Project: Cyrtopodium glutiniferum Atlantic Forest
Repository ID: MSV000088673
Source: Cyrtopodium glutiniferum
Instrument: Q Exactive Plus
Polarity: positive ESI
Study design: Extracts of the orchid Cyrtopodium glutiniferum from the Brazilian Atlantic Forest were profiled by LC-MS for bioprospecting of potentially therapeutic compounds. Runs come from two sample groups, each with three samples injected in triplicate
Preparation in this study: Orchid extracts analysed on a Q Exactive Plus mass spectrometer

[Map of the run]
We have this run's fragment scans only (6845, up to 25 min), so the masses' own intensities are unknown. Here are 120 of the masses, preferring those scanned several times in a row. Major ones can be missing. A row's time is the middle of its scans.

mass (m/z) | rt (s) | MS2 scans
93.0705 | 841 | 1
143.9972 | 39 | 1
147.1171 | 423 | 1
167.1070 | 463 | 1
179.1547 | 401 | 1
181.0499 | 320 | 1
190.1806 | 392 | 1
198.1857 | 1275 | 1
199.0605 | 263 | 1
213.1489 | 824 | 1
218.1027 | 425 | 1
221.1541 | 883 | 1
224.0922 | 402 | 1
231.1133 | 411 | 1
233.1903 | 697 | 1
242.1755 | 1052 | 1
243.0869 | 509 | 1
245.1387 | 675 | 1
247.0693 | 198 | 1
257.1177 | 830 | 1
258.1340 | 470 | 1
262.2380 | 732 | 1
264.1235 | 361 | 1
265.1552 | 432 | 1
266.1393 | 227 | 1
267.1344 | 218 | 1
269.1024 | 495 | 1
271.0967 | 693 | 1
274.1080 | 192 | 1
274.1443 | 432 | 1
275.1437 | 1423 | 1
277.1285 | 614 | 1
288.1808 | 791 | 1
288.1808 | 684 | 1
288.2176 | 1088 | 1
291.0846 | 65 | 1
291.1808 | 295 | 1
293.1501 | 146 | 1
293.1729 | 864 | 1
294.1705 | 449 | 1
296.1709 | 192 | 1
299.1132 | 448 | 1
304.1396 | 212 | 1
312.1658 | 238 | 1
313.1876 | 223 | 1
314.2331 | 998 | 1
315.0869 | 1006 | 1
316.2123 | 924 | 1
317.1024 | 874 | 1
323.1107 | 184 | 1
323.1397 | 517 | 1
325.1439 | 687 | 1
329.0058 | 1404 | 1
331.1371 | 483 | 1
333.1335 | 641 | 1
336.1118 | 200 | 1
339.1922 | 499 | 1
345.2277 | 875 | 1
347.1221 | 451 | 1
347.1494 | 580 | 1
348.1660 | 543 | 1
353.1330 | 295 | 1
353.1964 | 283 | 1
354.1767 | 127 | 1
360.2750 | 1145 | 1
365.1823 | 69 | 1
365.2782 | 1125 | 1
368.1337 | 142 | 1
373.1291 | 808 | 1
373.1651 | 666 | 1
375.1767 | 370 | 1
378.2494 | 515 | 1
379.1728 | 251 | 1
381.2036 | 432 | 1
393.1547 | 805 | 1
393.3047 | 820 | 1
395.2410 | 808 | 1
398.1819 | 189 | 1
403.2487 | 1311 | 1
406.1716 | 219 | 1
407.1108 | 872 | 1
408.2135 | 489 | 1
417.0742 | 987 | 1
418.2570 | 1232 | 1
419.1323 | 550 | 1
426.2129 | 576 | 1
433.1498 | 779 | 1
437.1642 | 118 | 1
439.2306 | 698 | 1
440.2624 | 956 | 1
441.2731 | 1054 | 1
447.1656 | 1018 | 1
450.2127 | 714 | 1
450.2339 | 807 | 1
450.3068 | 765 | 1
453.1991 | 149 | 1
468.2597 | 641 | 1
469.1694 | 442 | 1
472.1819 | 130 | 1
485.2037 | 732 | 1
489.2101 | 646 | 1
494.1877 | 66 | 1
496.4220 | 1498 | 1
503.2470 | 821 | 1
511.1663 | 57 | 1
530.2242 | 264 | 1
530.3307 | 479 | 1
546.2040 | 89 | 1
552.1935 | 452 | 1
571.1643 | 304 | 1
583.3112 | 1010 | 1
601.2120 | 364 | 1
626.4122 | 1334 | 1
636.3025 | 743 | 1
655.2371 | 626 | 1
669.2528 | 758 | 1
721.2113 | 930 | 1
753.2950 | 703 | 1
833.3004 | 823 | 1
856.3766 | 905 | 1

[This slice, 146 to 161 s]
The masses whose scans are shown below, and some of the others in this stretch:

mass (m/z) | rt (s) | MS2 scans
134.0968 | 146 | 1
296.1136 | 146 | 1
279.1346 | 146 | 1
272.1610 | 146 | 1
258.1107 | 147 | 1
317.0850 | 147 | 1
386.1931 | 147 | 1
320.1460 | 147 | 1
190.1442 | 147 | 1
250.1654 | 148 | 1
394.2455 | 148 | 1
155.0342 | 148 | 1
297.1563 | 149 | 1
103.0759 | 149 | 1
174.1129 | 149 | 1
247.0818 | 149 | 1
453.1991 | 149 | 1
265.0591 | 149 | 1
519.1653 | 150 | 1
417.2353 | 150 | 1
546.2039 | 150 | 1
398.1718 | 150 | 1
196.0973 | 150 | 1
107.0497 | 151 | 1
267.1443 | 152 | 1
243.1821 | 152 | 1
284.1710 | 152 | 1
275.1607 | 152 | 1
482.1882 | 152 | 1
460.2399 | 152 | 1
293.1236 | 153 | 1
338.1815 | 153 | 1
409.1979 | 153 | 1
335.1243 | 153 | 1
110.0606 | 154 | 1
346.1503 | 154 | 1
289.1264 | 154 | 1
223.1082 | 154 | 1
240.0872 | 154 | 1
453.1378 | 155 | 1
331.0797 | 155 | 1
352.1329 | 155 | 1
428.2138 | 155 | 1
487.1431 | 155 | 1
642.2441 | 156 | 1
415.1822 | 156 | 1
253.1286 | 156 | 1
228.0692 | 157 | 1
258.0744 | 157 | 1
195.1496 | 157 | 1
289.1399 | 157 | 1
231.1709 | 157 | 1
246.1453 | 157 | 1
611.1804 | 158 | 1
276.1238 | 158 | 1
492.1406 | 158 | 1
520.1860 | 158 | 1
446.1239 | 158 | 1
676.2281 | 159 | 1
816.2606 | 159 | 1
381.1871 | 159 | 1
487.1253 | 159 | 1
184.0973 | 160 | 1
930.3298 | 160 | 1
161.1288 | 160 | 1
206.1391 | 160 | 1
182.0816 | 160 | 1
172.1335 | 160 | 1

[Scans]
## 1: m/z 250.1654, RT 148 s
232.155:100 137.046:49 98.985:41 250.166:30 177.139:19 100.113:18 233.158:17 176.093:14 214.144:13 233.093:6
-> Likely formula C11H23NO5 ([M+H]+, ion C11H24NO5+). This scan alone may not settle the call.
Fragment ions: 250.166: C11H24NO5+ precursor; 232.155: C11H22NO4+ loss of H2O; 214.144: C11H20NO3+ loss of 2 H2O; 176.093: C7H14NO4+ loss of C4H10O; 100.113: C6H14N+

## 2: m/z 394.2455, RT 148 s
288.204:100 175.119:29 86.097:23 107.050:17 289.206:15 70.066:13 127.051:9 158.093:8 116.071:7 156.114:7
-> Tentative composition C19H32N5O4+.
Fragment ions: 288.204: C12H26N5O3+; 175.119: C6H15N4O2+; 158.093: C6H12N3O2+; 156.114: C7H14N3O+; 127.051: C5H7N2O2+; 116.071: C5H10NO2+; 107.050: C7H7O+; 86.097: C5H12N+; 70.066: C4H8N+

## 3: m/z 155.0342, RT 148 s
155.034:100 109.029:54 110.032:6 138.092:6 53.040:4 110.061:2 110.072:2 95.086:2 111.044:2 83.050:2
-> Likely formula C7H6O4 ([M+H]+, ion C7H7O4+).
Fragment ions: 155.034: C7H7O4+ precursor; 109.029: C6H5O2+ loss of CH2O2; 53.040: C4H5+

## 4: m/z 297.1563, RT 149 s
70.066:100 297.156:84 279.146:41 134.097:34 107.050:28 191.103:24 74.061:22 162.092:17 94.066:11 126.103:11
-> Tentative composition C13H21N4O4+.
Chance of each structure for C13H20N4O4 [M+H]+: CNC(=N)NCCCC(C(=O)O)n1c(C=O)ccc1CO (in silico) 13%; other 87%
Fragment ions: 297.156: C13H21N4O4+ precursor; 279.146: C13H19N4O3+ loss of H2O; 191.103: C7H15N2O4+; 162.092: C10H12NO+; 134.097: C9H12N+; 126.103: C6H12N3+; 107.050: C7H7O+; 94.066: C6H8N+; 74.061: C3H8NO+; 70.066: C4H8N+

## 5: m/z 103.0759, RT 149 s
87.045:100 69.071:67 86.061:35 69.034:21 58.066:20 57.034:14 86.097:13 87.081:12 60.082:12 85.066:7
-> Mass differences fit C2H6O to 57.034. Small ions: 87.081 C5H11O+, 87.045 C4H7O2+, 85.066 C5H9O+, 69.071 C5H9+. Formula: undetermined. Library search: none.

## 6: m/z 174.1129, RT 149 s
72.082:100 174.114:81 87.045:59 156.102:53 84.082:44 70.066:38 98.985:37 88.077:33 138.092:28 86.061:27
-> The ion is C8H16NO3+.
Fragment ions: 174.114: C8H16NO3+ precursor; 156.102: C8H14NO2+ loss of H2O; 138.092: C8H12NO+ loss of 2 H2O; 88.077: C4H10NO+ loss of C4H6O2; 87.045: C4H7O2+ loss of C4H9NO; 86.061: C4H8NO+ loss of C4H8O2; 84.082: C5H10N+ loss of C3H6O3; 72.082: C4H10N+; 70.066: C4H8N+

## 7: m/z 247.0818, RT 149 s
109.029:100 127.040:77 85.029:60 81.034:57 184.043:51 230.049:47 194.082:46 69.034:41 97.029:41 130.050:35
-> Mass differences fit C6H10O5 to 85.029. Small ions: 130.050 C5H8NO3+, 127.040 C6H7O3+, 109.029 C6H5O2+, 97.029 C5H5O2+, 85.029 C4H5O2+, 81.034 C5H5O+, 69.034 C4H5O+. Formula: undetermined. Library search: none.

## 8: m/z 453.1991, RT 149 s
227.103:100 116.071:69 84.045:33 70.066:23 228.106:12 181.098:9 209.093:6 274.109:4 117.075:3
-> The ion is C20H29N4O8+.
Fragment ions: 274.109: C15H16NO4+; 227.103: C10H15N2O4+; 209.093: C10H13N2O3+; 181.098: C9H13N2O2+; 116.071: C5H10NO2+; 84.045: C4H6NO+; 70.066: C4H8N+

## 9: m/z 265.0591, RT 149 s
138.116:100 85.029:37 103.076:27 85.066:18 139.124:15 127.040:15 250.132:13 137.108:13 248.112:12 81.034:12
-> Small ions: 127.040 C6H7O3+, 103.076 C5H11O2+, 85.066 C5H9O+, 85.029 C4H5O2+, 81.034 C5H5O+. Ranked ion formulas (unconfirmed): C8H14N2O6P+, score 0.16. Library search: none.

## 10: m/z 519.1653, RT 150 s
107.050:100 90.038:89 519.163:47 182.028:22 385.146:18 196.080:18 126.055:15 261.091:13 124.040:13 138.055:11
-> Small ions: 138.055 C7H8NO2+, 126.055 C6H8NO2+, 124.040 C6H6NO2+, 107.050 C7H7O+. Ranked ion formulas (unconfirmed): C21H31N2O11S+, score 0.12. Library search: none.

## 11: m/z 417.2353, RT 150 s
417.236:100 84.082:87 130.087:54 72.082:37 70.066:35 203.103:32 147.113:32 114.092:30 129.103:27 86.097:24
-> Tentative composition C18H33N4O7+. This spectrum alone may not be enough to confirm it.
Fragment ions: 417.236: C18H33N4O7+ precursor; 203.103: C8H15N2O4+; 147.113: C6H15N2O2+; 130.087: C6H12NO2+; 129.103: C6H13N2O+; 114.092: C6H12NO+; 86.097: C5H12N+; 84.082: C5H10N+; 72.082: C4H10N+; 70.066: C4H8N+

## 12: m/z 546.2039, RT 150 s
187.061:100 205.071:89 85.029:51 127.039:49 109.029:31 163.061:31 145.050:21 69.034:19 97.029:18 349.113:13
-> Likely formula C20H32O16 ([M+NH4]+, ion C20H36NO16+).
Fragment ions: 205.071: C8H13O6+; 187.061: C8H11O5+; 163.061: C6H11O5+; 145.050: C6H9O4+; 127.039: C6H7O3+; 109.029: C6H5O2+; 97.029: C5H5O2+; 85.029: C4H5O2+; 69.034: C4H5O+

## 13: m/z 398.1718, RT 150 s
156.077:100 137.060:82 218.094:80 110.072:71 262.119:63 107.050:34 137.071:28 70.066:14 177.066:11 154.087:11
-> Likely formula C21H23N3O5 ([M+H]+, ion C21H24N3O5+). Likely class: Carboxylic acids and derivatives.
Fragment ions: 262.119: C13H16N3O3+; 218.094: C11H12N3O2+; 177.066: C9H9N2O2+; 156.077: C6H10N3O2+; 154.087: C8H12NO2+; 137.071: C7H9N2O+; 137.060: C8H9O2+; 110.072: C5H8N3+; 107.050: C7H7O+; 70.066: C4H8N+

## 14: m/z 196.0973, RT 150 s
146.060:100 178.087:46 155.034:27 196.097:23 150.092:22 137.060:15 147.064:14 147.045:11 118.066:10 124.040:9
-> Likely formula C10H13NO3 ([M+H]+, ion C10H14NO3+).
Fragment ions: 196.097: C10H14NO3+ precursor; 178.087: C10H12NO2+ loss of H2O; 150.092: C9H12NO+ loss of CH2O2; 147.045: C9H7O2+; 146.060: C9H8NO+; 137.060: C8H9O2+ loss of C2H5NO; 124.040: C6H6NO2+ loss of C4H8O; 118.066: C8H8N+ loss of C2H6O3

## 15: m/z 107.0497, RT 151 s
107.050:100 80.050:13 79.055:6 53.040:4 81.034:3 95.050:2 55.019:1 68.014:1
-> The ion is C7H7O+.
Fragment ions: 107.050: C7H7O+ precursor; 81.034: C5H5O+ loss of C2H2; 79.055: C6H7+ loss of CO; 55.019: C3H3O+ loss of C4H4; 53.040: C4H5+ loss of C3H2O

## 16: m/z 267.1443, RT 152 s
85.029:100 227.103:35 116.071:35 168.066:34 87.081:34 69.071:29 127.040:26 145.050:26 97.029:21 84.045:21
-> Mass differences fit C6H12O6 to 87.081. Small ions: 168.066 C8H10NO3+, 116.071 C5H10NO2+, 87.081 C5H11O+, 84.045 C4H6NO+. Commonly read as 84.045 (glutamate or glutamine fragment), though other structures fit. Formula: undetermined. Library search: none.

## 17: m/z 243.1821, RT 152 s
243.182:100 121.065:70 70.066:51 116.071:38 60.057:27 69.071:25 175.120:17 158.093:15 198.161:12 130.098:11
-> Likely formula C11H22N4O2 ([M+H]+, ion C11H23N4O2+). Likely class: Carboxylic acids and derivatives.
Chance of each structure for C11H22N4O2 [M+H]+: CC(C)=CCN=C(N)NCCCC(N)C(=O)O 50%; CC(C)=CCN(CCCC(N)C(=O)O)C(=N)N (in silico) 3%; other 47%
Fragment ions: 243.182: C11H23N4O2+ precursor; 198.161: C10H20N3O+ loss of CH3NO; 175.120: C6H15N4O2+ loss of C5H8; 158.093: C6H12N3O2+ loss of C5H11N; 130.098: C5H12N3O+; 121.065: C8H9O+; 116.071: C5H10NO2+; 70.066: C4H8N+; 69.071: C5H9+

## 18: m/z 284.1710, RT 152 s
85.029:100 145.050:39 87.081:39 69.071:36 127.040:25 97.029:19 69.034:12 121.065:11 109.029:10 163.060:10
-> Likely formula C11H22O7 ([M+NH4]+, ion C11H26NO7+). Likely class: Fatty Acyls.
Fragment ions: 145.050: C6H9O4+; 127.040: C6H7O3+; 121.065: C8H9O+; 109.029: C6H5O2+; 97.029: C5H5O2+; 87.081: C5H11O+; 85.029: C4H5O2+; 69.071: C5H9+; 69.034: C4H5O+

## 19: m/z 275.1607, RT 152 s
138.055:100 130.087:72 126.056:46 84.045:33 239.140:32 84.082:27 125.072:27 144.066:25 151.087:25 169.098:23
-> Tentative composition C12H23N2O5+.
Fragment ions: 239.140: C12H19N2O3+ loss of 2 H2O; 169.098: C8H13N2O2+; 151.087: C8H11N2O+; 144.066: C6H10NO3+; 138.055: C7H8NO2+; 130.087: C6H12NO2+; 126.056: C6H8NO2+; 125.072: C6H9N2O+; 84.082: C5H10N+; 84.045: C4H6NO+

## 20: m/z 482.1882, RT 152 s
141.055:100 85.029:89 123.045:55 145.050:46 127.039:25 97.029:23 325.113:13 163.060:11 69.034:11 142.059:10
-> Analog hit: Orcinol gentiobioside | Cc1cc(O)cc(OC2OC(COC3OC(CO)C(O)C(O)C3O)C(O)C(O)C2O)c1 | [M+NH4]+ | delta +15.9949 | +O. (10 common, 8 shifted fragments) Ion C19H32NO13+, neutral C19H28O13. Suggests an extra oxygen (hydroxylated or oxidized form). Treat the relationship as a lead only.
Fragment ions: 163.060: C6H11O5+; 145.050: C6H9O4+; 141.055: C7H9O3+; 127.039: C6H7O3+; 123.045: C7H7O2+; 97.029: C5H5O2+; 85.029: C4H5O2+; 69.034: C4H5O+

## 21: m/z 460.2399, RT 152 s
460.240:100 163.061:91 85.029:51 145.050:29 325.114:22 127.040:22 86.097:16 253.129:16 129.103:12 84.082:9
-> Likely formula C18H34O12 ([M+NH4]+, ion C18H38NO12+).
Fragment ions: 460.240: C18H38NO12+ precursor; 253.129: C10H21O7+; 163.061: C6H11O5+; 145.050: C6H9O4+; 127.040: C6H7O3+; 85.029: C4H5O2+

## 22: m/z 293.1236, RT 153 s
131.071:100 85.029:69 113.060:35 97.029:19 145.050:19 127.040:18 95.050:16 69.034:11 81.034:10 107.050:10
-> Likely formula C12H20O8 ([M+H]+, ion C12H21O8+).
Chance of each structure for C12H20O8 [M+H]+: CC1(C)COC(=O)C1OC1OC(CO)C(O)C(O)C1O 20%; other 80%
Fragment ions: 145.050: C6H9O4+; 131.071: C6H11O3+; 127.040: C6H7O3+; 113.060: C6H9O2+; 107.050: C7H7O+; 97.029: C5H5O2+; 95.050: C6H7O+; 85.029: C4H5O2+; 81.034: C5H5O+; 69.034: C4H5O+

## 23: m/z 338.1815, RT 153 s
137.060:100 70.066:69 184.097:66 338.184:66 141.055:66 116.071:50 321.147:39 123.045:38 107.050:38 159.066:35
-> Ranked ion formulas (unconfirmed): C14H28NO8+, score 0.80. If C14H28NO8+: fragments: 184.097 C9H14NO3+, 159.066 C7H11O4+, 141.055 C7H9O3+, 137.060 C8H9O2+, 123.045 C7H7O2+, 107.050 C7H7O+. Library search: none.

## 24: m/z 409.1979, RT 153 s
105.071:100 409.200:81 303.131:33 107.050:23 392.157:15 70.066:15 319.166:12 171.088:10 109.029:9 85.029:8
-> Small ions: 109.029 C6H5O2+, 107.050 C7H7O+, 105.071 C8H9+, 85.029 C4H5O2+. Formula: undetermined. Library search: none.

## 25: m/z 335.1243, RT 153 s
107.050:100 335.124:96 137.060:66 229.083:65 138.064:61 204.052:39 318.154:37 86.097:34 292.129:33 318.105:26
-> Tentative composition C16H19N2O6+. This spectrum alone may not be enough to confirm it.
Fragment ions: 335.124: C16H19N2O6+ precursor; 229.083: C9H13N2O5+; 204.052: C7H10NO6+; 137.060: C8H9O2+; 107.050: C7H7O+; 86.097: C5H12N+

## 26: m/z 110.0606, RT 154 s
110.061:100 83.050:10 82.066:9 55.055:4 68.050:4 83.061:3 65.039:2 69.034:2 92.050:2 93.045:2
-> The ion is C6H8NO+.
Fragment ions: 110.061: C6H8NO+ precursor; 92.050: C6H6N+ loss of H2O; 83.050: C5H7O+ loss of HCN; 82.066: C5H8N+ loss of CO; 69.034: C4H5O+ loss of C2H3N; 68.050: C4H6N+ loss of C2H2O; 65.039: C5H5+ loss of CH3NO; 55.055: C4H7+ loss of C2HNO

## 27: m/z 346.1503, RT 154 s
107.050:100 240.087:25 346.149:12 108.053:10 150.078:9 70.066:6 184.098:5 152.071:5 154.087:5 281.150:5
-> The ion is C15H24NO8+.
Fragment ions: 346.149: C15H24NO8+ precursor; 240.087: C11H14NO5+; 184.098: C9H14NO3+; 154.087: C8H12NO2+; 152.071: C8H10NO2+; 107.050: C7H7O+; 70.066: C4H8N+

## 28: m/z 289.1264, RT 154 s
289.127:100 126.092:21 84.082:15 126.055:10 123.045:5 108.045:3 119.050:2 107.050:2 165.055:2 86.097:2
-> Elutes with scan 18, and together they fit one molecule, C11H22O7, as [M+NH4]+ there and [M+Na]+ here. Going by this scan only: Small ions: 126.092 C7H12NO+, 126.055 C6H8NO2+, 123.045 C7H7O2+, 108.045 C6H6NO+, 107.050 C7H7O+, 86.097 C5H12N+, 84.082 C5H10N+. Commonly read as 84.082 (lysine or pipecolate immonium), though other structures fit. Formula: undetermined. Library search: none.

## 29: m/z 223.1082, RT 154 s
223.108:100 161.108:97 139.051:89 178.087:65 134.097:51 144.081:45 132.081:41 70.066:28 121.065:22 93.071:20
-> The ion is C11H15N2O3+.
Fragment ions: 223.108: C11H15N2O3+ precursor; 178.087: C10H12NO2+ loss of CH3NO; 161.108: C10H13N2+ loss of CH2O3; 144.081: C10H10N+ loss of CH5NO3; 139.051: C6H7N2O2+ loss of C5H8O; 134.097: C9H12N+ loss of C2H3NO3; 132.081: C9H10N+ loss of C2H5NO3; 121.065: C8H9O+; 93.071: C7H9+; 70.066: C4H8N+

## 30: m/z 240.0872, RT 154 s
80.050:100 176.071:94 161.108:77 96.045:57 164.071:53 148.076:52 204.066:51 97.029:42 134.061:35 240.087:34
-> The ion is C11H14NO5+.
Fragment ions: 240.087: C11H14NO5+ precursor; 204.066: C11H10NO3+ loss of 2 H2O; 176.071: C10H10NO2+ loss of CH2O2 + H2O; 164.071: C9H10NO2+ loss of C2H4O3; 148.076: C9H10NO+ loss of C2H4O4; 134.061: C8H8NO+; 97.029: C5H5O2+; 96.045: C5H6NO+; 80.050: C5H6N+

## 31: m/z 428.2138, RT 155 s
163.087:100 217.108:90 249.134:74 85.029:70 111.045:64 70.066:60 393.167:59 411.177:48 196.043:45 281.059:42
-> The ion is C17H34NO11+. This scan alone may not settle the call.
Fragment ions: 249.134: C11H21O6+; 217.108: C10H17O5+; 111.045: C6H7O2+; 85.029: C4H5O2+

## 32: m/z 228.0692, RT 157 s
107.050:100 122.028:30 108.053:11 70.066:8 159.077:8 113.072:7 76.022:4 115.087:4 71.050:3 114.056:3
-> The ion is C10H14NO3S+. Likely class: Carboxylic acids and derivatives.
Fragment ions: 122.028: C3H8NO2S+; 107.050: C7H7O+; 76.022: C2H6NS+; 70.066: C4H8N+

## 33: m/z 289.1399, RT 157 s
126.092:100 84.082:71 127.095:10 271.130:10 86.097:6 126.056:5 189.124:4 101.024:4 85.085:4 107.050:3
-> Likely formula C12H20N2O6 ([M+H]+, ion C12H21N2O6+). Likely class: Carboxylic acids and derivatives.
Chance of each structure for C12H20N2O6 [M+H]+: 6-acetamido-2-(3-carboxypropanoylamino)hexanoic acid, CC(=O)NCCCCC(NC(=O)CCC(=O)O)C(=O)O (in silico) 15%; CC(=O)NC(CCCCNC(=O)CCC(=O)O)C(=O)O (in silico) 5%; other 80%
Fragment ions: 271.130: C12H19N2O5+ loss of H2O; 189.124: C8H17N2O3+; 126.092: C7H12NO+; 126.056: C6H8NO2+; 101.024: C4H5O3+; 86.097: C5H12N+; 84.082: C5H10N+

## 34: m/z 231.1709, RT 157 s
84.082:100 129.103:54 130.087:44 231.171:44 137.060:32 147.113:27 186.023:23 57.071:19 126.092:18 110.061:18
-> Likely formula C11H22N2O3 ([M+H]+, ion C11H23N2O3+). Likely class: Carboxylic acids and derivatives.
Chance of each structure for C11H22N2O3 [M+H]+: 6-amino-2-(3-methylbutanoylamino)hexanoic acid, CC(C)CC(=O)NC(CCCCN)C(=O)O 26%; Lys-C5:0, CCCCC(=O)NC(CCCCN)C(=O)O (in silico) 5%; other 69%
Fragment ions: 231.171: C11H23N2O3+ precursor; 147.113: C6H15N2O2+ loss of C5H8O; 130.087: C6H12NO2+; 129.103: C6H13N2O+; 126.092: C7H12NO+; 110.061: C6H8NO+; 84.082: C5H10N+; 57.071: C4H9+

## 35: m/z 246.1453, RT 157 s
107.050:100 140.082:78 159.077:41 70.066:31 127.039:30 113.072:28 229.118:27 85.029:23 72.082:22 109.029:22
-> Likely formula C10H19N3O4 ([M+H]+, ion C10H20N3O4+). Likely class: Carboxylic acids and derivatives.
Fragment ions: 159.077: C6H11N2O3+ loss of C4H9NO; 140.082: C6H10N3O+; 127.039: C6H7O3+; 113.072: C5H9N2O+; 109.029: C6H5O2+; 107.050: C7H7O+; 85.029: C4H5O2+; 72.082: C4H10N+; 70.066: C4H8N+

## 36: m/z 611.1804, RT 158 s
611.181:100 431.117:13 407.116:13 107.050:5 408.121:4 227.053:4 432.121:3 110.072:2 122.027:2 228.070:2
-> Likely formula C22H36O18 ([M+Na]+, ion C22H36NaO18+).

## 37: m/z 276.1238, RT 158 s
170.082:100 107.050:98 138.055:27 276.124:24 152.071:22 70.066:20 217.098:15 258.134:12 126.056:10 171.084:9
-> The ion is C15H18NO4+.
Fragment ions: 276.124: C15H18NO4+ precursor; 170.082: C8H12NO3+; 152.071: C8H10NO2+; 138.055: C7H8NO2+; 126.056: C6H8NO2+; 107.050: C7H7O+; 70.066: C4H8N+

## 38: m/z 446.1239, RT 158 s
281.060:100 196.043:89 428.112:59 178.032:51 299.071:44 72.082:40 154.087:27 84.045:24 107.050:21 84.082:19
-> Likely formula C17H23N3O9S ([M+H]+, ion C17H24N3O9S+). Likely class: Carboxylic acids and derivatives.
Fragment ions: 299.071: C12H15N2O5S+; 281.060: C12H13N2O4S+; 196.043: C9H10NO2S+; 178.032: C9H8NOS+; 154.087: C8H12NO2+; 107.050: C7H7O+; 84.082: C5H10N+; 84.045: C4H6NO+; 72.082: C4H10N+

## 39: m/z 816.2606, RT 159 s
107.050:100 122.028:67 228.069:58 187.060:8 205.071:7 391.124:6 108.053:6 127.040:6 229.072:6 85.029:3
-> Small ions: 127.040 C6H7O3+, 107.050 C7H7O+. Formula: undetermined. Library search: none.

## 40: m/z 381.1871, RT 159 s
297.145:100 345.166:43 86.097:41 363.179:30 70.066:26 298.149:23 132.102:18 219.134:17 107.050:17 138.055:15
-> Likely formula C15H28N2O9 ([M+H]+, ion C15H29N2O9+).
Fragment ions: 345.166: C15H25N2O7+ loss of 2 H2O; 297.145: C14H21N2O5+; 219.134: C9H19N2O4+; 138.055: C7H8NO2+; 132.102: C6H14NO2+; 107.050: C7H7O+; 86.097: C5H12N+; 70.066: C4H8N+

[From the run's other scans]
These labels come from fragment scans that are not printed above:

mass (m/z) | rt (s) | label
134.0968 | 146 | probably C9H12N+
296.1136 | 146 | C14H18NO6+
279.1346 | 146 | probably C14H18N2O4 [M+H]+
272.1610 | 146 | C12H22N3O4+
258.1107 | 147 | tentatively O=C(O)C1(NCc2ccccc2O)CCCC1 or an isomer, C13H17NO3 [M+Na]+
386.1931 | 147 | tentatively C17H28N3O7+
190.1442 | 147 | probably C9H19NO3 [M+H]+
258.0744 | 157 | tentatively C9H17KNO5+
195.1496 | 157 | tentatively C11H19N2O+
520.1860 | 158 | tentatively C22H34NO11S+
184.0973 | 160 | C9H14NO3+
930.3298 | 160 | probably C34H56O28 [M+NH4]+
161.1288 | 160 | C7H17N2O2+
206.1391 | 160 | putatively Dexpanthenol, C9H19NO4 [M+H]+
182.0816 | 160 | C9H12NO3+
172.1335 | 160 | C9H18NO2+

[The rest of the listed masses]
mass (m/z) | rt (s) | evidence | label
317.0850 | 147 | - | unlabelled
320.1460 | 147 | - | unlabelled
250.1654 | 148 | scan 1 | probably C11H23NO5 [M+H]+
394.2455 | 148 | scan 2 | tentatively C19H32N5O4+
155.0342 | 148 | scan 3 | probably C7H6O4 [M+H]+
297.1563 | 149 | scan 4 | tentatively C13H21N4O4+
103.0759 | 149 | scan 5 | unlabelled
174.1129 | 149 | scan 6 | C8H16NO3+
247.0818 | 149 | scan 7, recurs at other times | unlabelled (perhaps background, or a peak's tail)
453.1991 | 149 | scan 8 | C20H29N4O8+
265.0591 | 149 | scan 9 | unlabelled
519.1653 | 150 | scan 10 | unlabelled
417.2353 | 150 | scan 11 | tentatively C18H33N4O7+
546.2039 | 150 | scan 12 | probably C20H32O16 [M+NH4]+
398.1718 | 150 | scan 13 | probably C21H23N3O5 [M+H]+
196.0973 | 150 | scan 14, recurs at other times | probably C10H13NO3 [M+H]+ (perhaps background, or a peak's tail)
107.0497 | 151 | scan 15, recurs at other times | C7H7O+ (perhaps background, or a peak's tail)
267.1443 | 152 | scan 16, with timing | probably [M+H]+ of the molecule that gives 284.1710 (C11H22O7)
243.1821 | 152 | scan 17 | probably C11H22N4O2 [M+H]+
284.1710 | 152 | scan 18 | probably C11H22O7 [M+NH4]+
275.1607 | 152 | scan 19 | tentatively C12H23N2O5+
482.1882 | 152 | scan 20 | probably C19H28O13 [M+NH4]+
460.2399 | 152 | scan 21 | probably C18H34O12 [M+NH4]+
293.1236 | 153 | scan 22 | probably C12H20O8 [M+H]+
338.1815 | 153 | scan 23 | unlabelled
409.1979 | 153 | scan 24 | unlabelled
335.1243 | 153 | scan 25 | tentatively C16H19N2O6+
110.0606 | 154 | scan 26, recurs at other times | C6H8NO+ (perhaps background, or a peak's tail)
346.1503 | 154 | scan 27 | C15H24NO8+
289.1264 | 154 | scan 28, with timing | probably [M+Na]+ of the molecule that gives 284.1710 (C11H22O7)
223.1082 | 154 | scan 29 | C11H15N2O3+
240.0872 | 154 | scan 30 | C11H14NO5+
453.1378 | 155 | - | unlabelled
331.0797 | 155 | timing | probably [M+K]+ of the molecule that gives 293.1236 (C12H20O8)
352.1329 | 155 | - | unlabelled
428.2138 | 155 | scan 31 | probably C17H34NO11+
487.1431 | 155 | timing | probably [M+Na]+ of the molecule that gives 482.1882 (C19H28O13)
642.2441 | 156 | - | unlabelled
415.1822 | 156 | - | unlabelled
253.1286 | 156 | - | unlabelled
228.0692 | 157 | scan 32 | C10H14NO3S+
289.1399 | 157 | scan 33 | probably C12H20N2O6 [M+H]+
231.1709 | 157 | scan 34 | probably C11H22N2O3 [M+H]+
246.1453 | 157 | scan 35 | probably C10H19N3O4 [M+H]+
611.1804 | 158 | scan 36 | probably C22H36O18 [M+Na]+
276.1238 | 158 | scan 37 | C15H18NO4+
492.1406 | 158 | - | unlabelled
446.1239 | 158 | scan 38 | probably C17H23N3O9S [M+H]+
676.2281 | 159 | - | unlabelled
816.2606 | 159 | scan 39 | unlabelled
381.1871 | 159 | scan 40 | probably C15H28N2O9 [M+H]+
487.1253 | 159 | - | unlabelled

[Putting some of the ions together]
- At 152 s, 3 masses probably come from one molecule, C11H22O7: 284.1710 [M+NH4]+, 267.1443 [M+H]+ and 289.1264 [M+Na]+.
- At 152 s, 2 masses probably come from one molecule, C19H28O13: 482.1882 [M+NH4]+ and 487.1431 [M+Na]+.
- At 153 s, 2 masses probably come from one molecule, C12H20O8: 293.1236 [M+H]+ and 331.0797 [M+K]+.